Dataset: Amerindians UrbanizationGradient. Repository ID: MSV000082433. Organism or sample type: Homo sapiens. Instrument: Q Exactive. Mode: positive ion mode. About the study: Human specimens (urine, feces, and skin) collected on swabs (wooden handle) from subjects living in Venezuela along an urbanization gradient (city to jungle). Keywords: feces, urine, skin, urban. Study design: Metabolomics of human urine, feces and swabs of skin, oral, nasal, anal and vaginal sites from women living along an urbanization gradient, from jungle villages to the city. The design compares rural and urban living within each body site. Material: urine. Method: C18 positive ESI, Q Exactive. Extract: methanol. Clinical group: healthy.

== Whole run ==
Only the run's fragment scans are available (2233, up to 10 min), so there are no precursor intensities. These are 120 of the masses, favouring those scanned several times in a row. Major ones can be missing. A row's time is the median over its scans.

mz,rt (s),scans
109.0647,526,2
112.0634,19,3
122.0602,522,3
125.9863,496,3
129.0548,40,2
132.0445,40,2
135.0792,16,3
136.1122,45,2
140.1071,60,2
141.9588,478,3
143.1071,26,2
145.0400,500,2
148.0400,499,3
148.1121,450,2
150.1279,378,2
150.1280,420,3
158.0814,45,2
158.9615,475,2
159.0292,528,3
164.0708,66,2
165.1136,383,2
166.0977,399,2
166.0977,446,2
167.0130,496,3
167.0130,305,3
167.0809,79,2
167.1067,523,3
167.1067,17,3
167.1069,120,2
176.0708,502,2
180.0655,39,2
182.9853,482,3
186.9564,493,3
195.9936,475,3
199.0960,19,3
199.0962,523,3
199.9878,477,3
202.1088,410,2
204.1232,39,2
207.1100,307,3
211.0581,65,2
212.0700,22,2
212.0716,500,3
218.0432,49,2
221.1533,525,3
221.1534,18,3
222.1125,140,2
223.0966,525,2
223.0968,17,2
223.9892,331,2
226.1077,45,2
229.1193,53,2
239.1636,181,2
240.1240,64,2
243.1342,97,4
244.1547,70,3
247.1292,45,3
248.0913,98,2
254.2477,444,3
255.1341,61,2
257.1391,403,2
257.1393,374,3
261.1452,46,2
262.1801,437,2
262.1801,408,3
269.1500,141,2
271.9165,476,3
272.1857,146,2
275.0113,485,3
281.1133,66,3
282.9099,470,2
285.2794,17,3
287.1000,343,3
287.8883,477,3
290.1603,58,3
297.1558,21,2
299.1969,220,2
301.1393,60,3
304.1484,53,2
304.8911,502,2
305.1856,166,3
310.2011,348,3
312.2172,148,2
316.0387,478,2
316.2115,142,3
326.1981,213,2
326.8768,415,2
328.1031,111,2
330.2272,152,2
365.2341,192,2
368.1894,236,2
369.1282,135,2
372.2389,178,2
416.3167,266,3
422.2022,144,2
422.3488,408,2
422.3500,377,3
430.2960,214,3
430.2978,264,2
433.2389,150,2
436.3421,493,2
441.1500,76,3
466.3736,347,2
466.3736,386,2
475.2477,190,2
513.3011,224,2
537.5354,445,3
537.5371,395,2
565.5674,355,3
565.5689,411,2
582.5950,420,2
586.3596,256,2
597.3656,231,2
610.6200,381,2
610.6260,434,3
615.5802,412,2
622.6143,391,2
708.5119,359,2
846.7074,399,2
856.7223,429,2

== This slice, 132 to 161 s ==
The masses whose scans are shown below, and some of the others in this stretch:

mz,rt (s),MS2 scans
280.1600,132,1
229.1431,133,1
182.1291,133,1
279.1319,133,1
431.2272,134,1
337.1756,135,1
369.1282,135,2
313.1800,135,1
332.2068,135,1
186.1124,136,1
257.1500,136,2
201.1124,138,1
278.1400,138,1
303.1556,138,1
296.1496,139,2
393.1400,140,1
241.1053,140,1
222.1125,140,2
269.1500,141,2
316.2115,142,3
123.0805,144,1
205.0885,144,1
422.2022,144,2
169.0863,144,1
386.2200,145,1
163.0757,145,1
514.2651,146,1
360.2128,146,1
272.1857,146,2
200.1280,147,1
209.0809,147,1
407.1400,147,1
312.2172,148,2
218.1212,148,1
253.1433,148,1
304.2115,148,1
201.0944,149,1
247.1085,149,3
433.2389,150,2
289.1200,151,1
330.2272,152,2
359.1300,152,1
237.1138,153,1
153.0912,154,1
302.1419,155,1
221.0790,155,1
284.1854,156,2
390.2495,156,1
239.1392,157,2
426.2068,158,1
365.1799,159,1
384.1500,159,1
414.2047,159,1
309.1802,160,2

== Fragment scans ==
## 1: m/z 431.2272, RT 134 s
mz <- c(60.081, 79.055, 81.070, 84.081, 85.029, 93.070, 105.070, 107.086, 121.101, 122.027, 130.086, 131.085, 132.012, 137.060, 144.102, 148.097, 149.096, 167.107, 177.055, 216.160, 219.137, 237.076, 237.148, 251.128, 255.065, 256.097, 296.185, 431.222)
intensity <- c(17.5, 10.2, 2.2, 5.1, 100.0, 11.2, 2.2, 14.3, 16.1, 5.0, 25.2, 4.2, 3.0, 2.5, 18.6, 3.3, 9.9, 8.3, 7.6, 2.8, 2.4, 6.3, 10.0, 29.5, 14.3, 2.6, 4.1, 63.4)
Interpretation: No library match. No formula scored well. Small ions: 121.101 C9H13+, 107.086 C8H11+, 93.070 C7H9+, 85.029 C4H5O2+, 84.081 C5H10N+, 79.055 C6H7+, 60.081 C3H10N+.

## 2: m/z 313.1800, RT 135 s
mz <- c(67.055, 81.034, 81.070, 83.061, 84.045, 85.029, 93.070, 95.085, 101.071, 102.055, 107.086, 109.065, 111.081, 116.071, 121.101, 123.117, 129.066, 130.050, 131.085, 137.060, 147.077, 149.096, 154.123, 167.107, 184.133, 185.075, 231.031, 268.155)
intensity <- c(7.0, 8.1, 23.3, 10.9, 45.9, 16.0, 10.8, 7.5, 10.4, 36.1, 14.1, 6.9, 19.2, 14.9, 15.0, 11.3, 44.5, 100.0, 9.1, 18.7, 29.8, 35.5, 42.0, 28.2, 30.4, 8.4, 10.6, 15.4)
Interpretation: Ion formula probably C20H25O3+. This spectrum alone may not be enough to confirm it. Much of the strong signal is not assigned to this ion.

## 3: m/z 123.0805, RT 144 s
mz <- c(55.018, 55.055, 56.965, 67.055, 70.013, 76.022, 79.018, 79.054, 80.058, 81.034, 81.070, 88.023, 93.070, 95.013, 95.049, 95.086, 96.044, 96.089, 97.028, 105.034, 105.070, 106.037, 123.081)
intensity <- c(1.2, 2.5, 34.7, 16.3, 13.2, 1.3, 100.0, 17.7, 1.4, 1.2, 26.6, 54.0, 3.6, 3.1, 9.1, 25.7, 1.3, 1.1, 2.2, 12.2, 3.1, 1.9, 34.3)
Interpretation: Likely formula C8H10O ([M+H]+, ion C8H11O+). Confidence 0.96.
Peaks:
- m/z 67.055 C5H7+
- m/z 79.018 C5H3O+
- m/z 79.054 C6H7+
- m/z 81.070 C6H9+
- m/z 95.049 C6H7O+
- m/z 95.086 C7H11+
- m/z 123.081 precursor

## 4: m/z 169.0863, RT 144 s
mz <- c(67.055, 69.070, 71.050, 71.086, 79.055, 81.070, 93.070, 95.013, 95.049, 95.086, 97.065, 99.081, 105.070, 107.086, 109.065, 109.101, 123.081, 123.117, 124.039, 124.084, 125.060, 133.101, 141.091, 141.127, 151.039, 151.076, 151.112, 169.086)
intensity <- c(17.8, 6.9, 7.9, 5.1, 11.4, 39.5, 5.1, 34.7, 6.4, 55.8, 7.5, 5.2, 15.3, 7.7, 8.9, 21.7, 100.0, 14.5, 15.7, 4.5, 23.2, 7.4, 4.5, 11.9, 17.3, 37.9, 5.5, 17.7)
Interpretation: Composition C9H13O3+; not identified further. Confidence 0.99.
Peaks:
- m/z 67.055 C5H7+
- m/z 69.070 C5H9+
- m/z 71.050 C4H7O+
- m/z 71.086 C5H11+
- m/z 79.055 C6H7+
- m/z 81.070 C6H9+
- m/z 93.070 C7H9+
- m/z 95.013 C5H3O2+
- m/z 95.049 C6H7O+
- m/z 95.086 C7H11+
- m/z 97.065 C6H9O+
- m/z 99.081 C6H11O+
- m/z 105.070 C8H9+
- m/z 107.086 C8H11+
- m/z 109.065 C7H9O+
- m/z 123.081 C8H11O+
- m/z 125.060 C7H9O2+
- m/z 141.091 C8H13O2+
- m/z 151.076 C9H11O2+
- m/z 169.086 precursor

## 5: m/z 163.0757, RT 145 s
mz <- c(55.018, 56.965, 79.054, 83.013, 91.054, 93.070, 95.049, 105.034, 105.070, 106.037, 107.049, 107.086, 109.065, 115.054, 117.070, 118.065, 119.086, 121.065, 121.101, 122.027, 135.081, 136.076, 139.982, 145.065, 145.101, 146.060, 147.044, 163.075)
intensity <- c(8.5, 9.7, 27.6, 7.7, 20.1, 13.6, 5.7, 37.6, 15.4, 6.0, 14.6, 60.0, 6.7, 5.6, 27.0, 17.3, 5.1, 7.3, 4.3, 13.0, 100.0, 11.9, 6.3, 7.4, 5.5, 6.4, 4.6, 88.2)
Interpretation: Composition C10H11O2+; not identified further. Confidence 1.00.
Peaks:
- m/z 55.018 C3H3O+
- m/z 79.054 C6H7+
- m/z 83.013 C4H3O2+
- m/z 91.054 C7H7+
- m/z 93.070 C7H9+
- m/z 95.049 C6H7O+
- m/z 105.034 C7H5O+
- m/z 105.070 C8H9+
- m/z 107.049 C7H7O+
- m/z 107.086 C8H11+
- m/z 109.065 C7H9O+
- m/z 115.054 C9H7+
- m/z 117.070 C9H9+
- m/z 119.086 C9H11+
- m/z 121.065 C8H9O+
- m/z 135.081 C9H11O+
- m/z 145.065 C10H9O+
- m/z 147.044 C9H7O2+
- m/z 163.075 precursor

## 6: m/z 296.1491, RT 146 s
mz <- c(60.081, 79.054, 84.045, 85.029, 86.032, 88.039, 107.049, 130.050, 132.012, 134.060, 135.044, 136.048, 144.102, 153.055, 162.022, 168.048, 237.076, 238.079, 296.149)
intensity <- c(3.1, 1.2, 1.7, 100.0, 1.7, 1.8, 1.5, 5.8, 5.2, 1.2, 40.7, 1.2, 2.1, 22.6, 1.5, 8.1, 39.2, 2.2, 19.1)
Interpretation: Composition C15H22NO5+; not identified further. Confidence 0.98.
Peaks:
- m/z 85.029 C4H5O2+
- m/z 130.050 C5H8NO3+
- m/z 135.044 C8H7O2+
- m/z 153.055 C8H9O3+
- m/z 237.076 C12H13O5+
- m/z 296.149 precursor

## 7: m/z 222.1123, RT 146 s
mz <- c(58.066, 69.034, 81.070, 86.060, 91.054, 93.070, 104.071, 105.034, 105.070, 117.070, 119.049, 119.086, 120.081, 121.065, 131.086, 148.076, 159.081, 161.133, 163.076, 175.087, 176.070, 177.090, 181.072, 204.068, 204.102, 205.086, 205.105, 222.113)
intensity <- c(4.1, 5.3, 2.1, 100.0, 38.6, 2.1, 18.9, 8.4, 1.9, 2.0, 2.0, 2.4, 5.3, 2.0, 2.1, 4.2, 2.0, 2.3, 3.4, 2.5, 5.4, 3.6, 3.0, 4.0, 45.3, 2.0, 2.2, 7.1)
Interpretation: Likely formula C12H15NO3 ([M+H]+, ion C12H16NO3+). Confidence 0.84.
Candidates for C12H15NO3 [M+H]+, with the chance of each:
- 4-[(2-phenylacetyl)amino]butanoic acid, O=C(O)CCCNC(=O)Cc1ccccc1: 15%
- not listed: 85%
Peaks:
- m/z 58.066 C3H8N+
- m/z 69.034 C4H5O+
- m/z 86.060 C4H8NO+
- m/z 91.054 C7H7+
- m/z 104.071 C4H10NO2+
- m/z 105.034 C7H5O+
- m/z 120.081 C8H10N+
- m/z 148.076 C9H10NO+
- m/z 204.102 C12H14NO2+
- m/z 222.113 precursor

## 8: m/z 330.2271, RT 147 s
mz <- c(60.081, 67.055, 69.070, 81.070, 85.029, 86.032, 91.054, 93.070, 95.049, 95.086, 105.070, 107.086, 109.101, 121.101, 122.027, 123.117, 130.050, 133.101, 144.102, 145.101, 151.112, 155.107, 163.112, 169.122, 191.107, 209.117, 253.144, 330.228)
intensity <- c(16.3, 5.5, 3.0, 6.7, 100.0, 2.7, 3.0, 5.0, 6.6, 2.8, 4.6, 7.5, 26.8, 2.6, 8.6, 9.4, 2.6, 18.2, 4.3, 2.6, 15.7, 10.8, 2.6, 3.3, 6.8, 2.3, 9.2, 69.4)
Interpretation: Level 3: CAR 10:1;O | C17H31NO5 | [M+H]+.
Peaks:
- m/z 60.081 C3H10N+
- m/z 67.055 C5H7+
- m/z 81.070 C6H9+
- m/z 85.029 C4H5O2+
- m/z 93.070 C7H9+
- m/z 95.049 C6H7O+
- m/z 105.070 C8H9+
- m/z 107.086 C8H11+
- m/z 109.101 C8H13+
- m/z 123.117 C9H15+
- m/z 133.101 C10H13+
- m/z 144.102 C7H14NO2+
- m/z 151.112 C10H15O+
- m/z 155.107 C9H15O2+
- m/z 253.144 C14H21O4+
- m/z 330.228 precursor

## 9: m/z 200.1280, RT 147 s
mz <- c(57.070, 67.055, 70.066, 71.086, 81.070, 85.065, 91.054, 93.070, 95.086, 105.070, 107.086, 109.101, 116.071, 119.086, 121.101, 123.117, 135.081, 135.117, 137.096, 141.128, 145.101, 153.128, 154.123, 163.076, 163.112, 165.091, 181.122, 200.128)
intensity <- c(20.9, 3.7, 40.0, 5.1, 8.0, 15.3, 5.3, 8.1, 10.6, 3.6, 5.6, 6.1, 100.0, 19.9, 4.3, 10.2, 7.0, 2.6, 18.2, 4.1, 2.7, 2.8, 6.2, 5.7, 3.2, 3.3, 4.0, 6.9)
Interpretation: Likely formula C10H17NO3 ([M+H]+, ion C10H18NO3+). Confidence 0.94.
Candidates for C10H17NO3 [M+H]+, with the chance of each:
- 1-(3-methylbutanoyl)pyrrolidine-2-carboxylic acid, CC(C)CC(=O)N1CCCC1C(=O)O: 7%
- 1-pentanoylpyrrolidine-2-carboxylic acid, CCCCC(=O)N1CCCC1C(=O)O (in silico): 4%
- not listed: 89%
Peaks:
- m/z 57.070 C4H9+
- m/z 70.066 C4H8N+
- m/z 71.086 C5H11+
- m/z 81.070 C6H9+
- m/z 85.065 C5H9O+
- m/z 91.054 C7H7+
- m/z 93.070 C7H9+
- m/z 95.086 C7H11+
- m/z 107.086 C8H11+
- m/z 109.101 C8H13+
- m/z 116.071 C5H10NO2+
- m/z 119.086 C9H11+
- m/z 121.101 C9H13+
- m/z 123.117 C9H15+
- m/z 135.081 C9H11O+
- m/z 137.096 C9H13O+
- m/z 141.128 C9H17O+
- m/z 154.123 C9H16NO+
- m/z 200.128 precursor

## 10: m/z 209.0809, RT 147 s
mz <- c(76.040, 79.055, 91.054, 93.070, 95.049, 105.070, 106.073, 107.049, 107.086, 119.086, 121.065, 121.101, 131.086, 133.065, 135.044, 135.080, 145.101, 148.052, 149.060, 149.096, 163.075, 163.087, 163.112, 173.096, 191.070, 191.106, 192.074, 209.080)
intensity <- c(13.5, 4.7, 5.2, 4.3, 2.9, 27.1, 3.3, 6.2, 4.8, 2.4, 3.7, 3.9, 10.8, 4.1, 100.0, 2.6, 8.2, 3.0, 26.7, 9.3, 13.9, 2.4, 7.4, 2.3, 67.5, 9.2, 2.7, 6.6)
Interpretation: Composition C11H13O4+; not identified further. Confidence 1.00.
Peaks:
- m/z 79.055 C6H7+
- m/z 91.054 C7H7+
- m/z 93.070 C7H9+
- m/z 105.070 C8H9+
- m/z 107.049 C7H7O+
- m/z 107.086 C8H11+
- m/z 131.086 C10H11+
- m/z 133.065 C9H9O+
- m/z 135.044 C8H7O2+
- m/z 149.060 C9H9O2+
- m/z 163.075 C10H11O2+
- m/z 191.070 C11H11O3+
- m/z 209.080 precursor

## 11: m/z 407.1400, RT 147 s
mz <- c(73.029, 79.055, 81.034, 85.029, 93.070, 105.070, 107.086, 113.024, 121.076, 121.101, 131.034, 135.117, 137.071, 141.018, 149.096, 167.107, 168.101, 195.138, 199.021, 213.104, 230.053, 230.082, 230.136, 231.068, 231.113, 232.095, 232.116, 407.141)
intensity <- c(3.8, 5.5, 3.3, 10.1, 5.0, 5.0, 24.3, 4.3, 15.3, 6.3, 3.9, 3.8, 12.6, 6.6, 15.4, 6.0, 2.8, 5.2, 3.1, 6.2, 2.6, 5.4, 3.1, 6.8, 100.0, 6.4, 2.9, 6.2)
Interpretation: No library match. No formula scored well. Small ions: 149.096 C10H13O+, 121.101 C9H13+, 121.076 C7H9N2+, 107.086 C8H11+, 105.070 C8H9+, 93.070 C7H9+, 85.029 C4H5O2+, 79.055 C6H7+.

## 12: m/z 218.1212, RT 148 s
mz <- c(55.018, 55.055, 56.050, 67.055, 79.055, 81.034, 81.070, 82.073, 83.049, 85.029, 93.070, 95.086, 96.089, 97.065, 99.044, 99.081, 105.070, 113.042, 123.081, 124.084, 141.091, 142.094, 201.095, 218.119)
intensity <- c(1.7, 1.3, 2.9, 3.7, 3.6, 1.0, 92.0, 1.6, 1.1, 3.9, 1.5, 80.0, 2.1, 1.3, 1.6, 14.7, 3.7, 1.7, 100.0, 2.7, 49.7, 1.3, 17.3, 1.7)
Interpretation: Ion formula probably C10H20NO2S+. Confidence 0.68.
Peaks:
- m/z 81.070 C6H9+
- m/z 95.086 C7H11+
- m/z 99.081 C6H11O+
- m/z 123.081 C8H11O+
- m/z 141.091 C8H13O2+
- m/z 201.095 C10H17O2S+

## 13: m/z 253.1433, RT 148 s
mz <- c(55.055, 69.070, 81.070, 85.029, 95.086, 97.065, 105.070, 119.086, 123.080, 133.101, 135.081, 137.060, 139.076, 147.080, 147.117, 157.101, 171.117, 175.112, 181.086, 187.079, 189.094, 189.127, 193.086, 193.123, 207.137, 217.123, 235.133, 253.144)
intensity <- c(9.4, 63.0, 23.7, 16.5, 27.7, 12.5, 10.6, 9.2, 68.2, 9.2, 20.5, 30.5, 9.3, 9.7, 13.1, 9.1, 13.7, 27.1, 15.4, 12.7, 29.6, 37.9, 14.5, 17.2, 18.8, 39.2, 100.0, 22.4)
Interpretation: Composition C14H21O4+; not identified further. Confidence 1.00.
Peaks:
- m/z 55.055 C4H7+
- m/z 69.070 C5H9+
- m/z 81.070 C6H9+
- m/z 85.029 C4H5O2+
- m/z 95.086 C7H11+
- m/z 97.065 C6H9O+
- m/z 105.070 C8H9+
- m/z 119.086 C9H11+
- m/z 123.080 C8H11O+
- m/z 133.101 C10H13+
- m/z 135.081 C9H11O+
- m/z 137.060 C8H9O2+
- m/z 139.076 C8H11O2+
- m/z 147.080 C10H11O+
- m/z 147.117 C11H15+
- m/z 157.101 C12H13+
- m/z 171.117 C13H15+
- m/z 175.112 C12H15O+
- m/z 181.086 C10H13O3+
- m/z 189.127 C13H17O+
- m/z 193.086 C11H13O3+
- m/z 193.123 C12H17O2+
- m/z 207.137 C13H19O2+
- m/z 217.123 C14H17O2+
- m/z 235.133 C14H19O3+
- m/z 253.144 precursor

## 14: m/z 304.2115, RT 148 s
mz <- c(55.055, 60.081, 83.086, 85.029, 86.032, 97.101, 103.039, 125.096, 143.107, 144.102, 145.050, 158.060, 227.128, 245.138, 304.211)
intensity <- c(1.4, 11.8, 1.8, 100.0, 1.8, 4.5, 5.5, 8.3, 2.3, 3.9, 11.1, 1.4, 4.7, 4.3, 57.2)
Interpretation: acylcarnitine; CAR 8:0;O; C15H29NO5; [M+H]+.
Peaks:
- m/z 60.081 C3H10N+
- m/z 85.029 C4H5O2+
- m/z 97.101 C7H13+
- m/z 103.039 C4H7O3+
- m/z 125.096 C8H13O+
- m/z 145.050 C6H9O4+
- m/z 227.128 C12H19O4+
- m/z 245.138 C12H21O5+
- m/z 304.211 precursor

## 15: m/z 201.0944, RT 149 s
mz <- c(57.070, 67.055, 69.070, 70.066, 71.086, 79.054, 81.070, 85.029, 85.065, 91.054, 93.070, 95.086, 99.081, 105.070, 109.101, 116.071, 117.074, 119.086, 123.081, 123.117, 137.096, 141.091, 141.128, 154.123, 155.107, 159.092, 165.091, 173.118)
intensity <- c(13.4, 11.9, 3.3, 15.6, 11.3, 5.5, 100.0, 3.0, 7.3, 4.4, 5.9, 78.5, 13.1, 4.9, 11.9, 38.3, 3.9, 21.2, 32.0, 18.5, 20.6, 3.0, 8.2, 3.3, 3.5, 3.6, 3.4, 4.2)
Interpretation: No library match. No formula scored well. Small ions: 123.117 C9H15+, 109.101 C8H13+, 95.086 C7H11+, 93.070 C7H9+, 85.065 C5H9O+, 81.070 C6H9+, 79.054 C6H7+, 71.086 C5H11+, 67.055 C5H7+, 57.070 C4H9+.

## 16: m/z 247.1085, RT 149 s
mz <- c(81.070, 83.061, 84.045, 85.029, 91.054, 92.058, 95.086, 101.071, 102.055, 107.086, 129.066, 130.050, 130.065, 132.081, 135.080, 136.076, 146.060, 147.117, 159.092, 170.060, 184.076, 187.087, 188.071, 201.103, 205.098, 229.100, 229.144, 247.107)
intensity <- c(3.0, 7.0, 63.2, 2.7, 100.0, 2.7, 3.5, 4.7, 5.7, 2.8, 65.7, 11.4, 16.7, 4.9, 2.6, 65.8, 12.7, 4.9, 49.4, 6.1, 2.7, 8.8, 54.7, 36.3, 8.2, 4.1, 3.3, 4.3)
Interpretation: Tentative: Antineoplaston A10 (C13H14N2O3, [M+H]+), C(C(=O)NC1CCC(=O)NC1=O)c1ccccc1, or a close isomer.
Peaks:
- m/z 83.061 C4H7N2+
- m/z 84.045 C4H6NO+
- m/z 91.054 C7H7+
- m/z 101.071 C4H9N2O+
- m/z 129.066 C5H9N2O2+
- m/z 136.076 C8H10NO+
- m/z 247.107 precursor

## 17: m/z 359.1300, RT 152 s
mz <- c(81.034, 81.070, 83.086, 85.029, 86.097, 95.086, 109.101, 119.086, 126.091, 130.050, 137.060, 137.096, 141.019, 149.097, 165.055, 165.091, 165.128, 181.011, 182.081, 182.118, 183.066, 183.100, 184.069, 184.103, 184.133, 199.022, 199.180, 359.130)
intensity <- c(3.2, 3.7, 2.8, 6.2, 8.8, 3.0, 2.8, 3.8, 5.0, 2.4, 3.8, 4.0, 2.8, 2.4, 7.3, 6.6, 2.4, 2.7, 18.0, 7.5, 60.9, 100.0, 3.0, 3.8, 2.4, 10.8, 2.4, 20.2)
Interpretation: Likely formula C14H24O9 ([M+Na]+, ion C14H24NaO9+). Another ion of the same compound would help confirm this. Confidence 0.82.
Peaks:
- m/z 85.029 C4H5O2+
- m/z 137.096 C9H13O+
- m/z 165.055 C9H9O3+
- m/z 165.091 C10H13O2+
- m/z 183.066 C9H11O4+
- m/z 183.100 C8H16NaO3+
- m/z 199.022 C6H8NaO6+
- m/z 359.130 precursor

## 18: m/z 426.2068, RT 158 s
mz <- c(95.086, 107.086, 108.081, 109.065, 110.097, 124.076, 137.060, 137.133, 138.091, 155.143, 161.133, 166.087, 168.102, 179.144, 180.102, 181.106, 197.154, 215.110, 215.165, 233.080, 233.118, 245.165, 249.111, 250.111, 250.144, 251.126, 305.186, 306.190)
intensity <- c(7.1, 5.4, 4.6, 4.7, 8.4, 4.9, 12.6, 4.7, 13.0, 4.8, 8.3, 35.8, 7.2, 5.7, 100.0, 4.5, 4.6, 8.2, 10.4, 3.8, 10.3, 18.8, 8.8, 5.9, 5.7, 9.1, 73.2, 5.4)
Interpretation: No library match. Tentative formulas, best first: C20H32N3O5S+, score 0.20. Small ions: 161.133 C12H17+, 110.097 C7H12N+, 107.086 C8H11+, 95.086 C7H11+.

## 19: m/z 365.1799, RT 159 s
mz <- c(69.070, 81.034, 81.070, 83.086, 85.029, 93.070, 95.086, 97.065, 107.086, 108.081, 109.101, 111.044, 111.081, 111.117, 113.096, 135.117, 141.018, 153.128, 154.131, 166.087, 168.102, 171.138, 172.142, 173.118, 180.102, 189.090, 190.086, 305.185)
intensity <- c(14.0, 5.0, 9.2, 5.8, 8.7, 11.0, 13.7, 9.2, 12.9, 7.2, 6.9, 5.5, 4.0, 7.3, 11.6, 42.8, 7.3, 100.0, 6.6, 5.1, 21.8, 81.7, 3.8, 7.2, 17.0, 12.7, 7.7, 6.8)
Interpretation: Likely formula C16H28O9 ([M+H]+, ion C16H29O9+). Confidence 0.82.
Peaks:
- m/z 69.070 C5H9+
- m/z 81.034 C5H5O+
- m/z 81.070 C6H9+
- m/z 83.086 C6H11+
- m/z 85.029 C4H5O2+
- m/z 93.070 C7H9+
- m/z 95.086 C7H11+
- m/z 97.065 C6H9O+
- m/z 107.086 C8H11+
- m/z 109.101 C8H13+
- m/z 111.044 C6H7O2+
- m/z 111.117 C8H15+
- m/z 113.096 C7H13O+
- m/z 135.117 C10H15+
- m/z 141.018 C6H5O4+
- m/z 153.128 C10H17O+
- m/z 171.138 C10H19O2+
- m/z 173.118 C9H17O3+

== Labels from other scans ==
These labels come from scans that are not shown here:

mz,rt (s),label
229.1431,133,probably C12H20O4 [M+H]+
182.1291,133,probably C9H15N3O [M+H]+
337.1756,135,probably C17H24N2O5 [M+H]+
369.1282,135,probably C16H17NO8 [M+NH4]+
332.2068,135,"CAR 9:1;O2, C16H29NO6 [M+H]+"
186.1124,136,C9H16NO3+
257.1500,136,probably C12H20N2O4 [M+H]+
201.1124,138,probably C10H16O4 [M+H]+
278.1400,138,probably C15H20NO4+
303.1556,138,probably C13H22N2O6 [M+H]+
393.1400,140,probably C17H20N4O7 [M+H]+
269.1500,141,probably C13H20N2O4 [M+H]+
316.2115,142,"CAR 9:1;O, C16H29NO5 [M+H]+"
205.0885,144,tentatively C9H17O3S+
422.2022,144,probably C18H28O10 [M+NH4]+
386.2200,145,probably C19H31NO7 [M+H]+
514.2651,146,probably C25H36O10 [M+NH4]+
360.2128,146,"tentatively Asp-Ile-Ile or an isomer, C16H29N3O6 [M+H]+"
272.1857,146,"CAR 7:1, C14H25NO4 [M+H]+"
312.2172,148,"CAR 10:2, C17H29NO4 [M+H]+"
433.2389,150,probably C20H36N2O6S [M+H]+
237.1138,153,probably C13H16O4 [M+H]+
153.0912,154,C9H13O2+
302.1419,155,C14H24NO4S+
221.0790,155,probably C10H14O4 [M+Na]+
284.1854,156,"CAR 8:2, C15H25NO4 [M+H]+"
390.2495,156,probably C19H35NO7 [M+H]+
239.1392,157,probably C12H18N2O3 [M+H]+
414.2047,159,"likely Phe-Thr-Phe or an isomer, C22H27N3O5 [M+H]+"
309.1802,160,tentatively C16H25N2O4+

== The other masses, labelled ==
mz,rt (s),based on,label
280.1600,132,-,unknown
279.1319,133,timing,probably [M+Na]+ of the molecule that gives 257.1500 (C12H20N2O4)
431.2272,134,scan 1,unknown
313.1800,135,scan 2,tentatively C20H25O3+ (the spectrum may be mixed)
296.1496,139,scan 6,"C15H22NO5+, in a PEG-type series, so probably a contaminant"
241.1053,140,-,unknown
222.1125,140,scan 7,probably C12H15NO3 [M+H]+
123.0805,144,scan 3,probably C8H10O [M+H]+
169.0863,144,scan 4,C9H13O3+
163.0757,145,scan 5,C10H11O2+
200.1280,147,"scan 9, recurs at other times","probably C10H17NO3 [M+H]+ (perhaps background, or a peak's tail)"
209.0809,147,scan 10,C11H13O4+
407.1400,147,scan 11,unknown
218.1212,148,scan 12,tentatively C10H20NO2S+
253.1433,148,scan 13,C14H21O4+
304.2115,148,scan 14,"CAR 8:0;O, C15H29NO5 [M+H]+"
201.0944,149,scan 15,unknown
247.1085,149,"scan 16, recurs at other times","tentatively Antineoplaston A10 or an isomer, C13H14N2O3 [M+H]+ (perhaps background, or a peak's tail)"
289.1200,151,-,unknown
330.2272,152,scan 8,"CAR 10:1;O, C17H31NO5 [M+H]+"
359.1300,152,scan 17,probably C14H24O9 [M+Na]+
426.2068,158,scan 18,unknown
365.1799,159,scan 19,probably C16H28O9 [M+H]+
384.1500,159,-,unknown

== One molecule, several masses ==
- At 136 s, 2 masses probably come from one molecule, C12H20N2O4: 257.1500 [M+H]+ and 279.1319 [M+Na]+.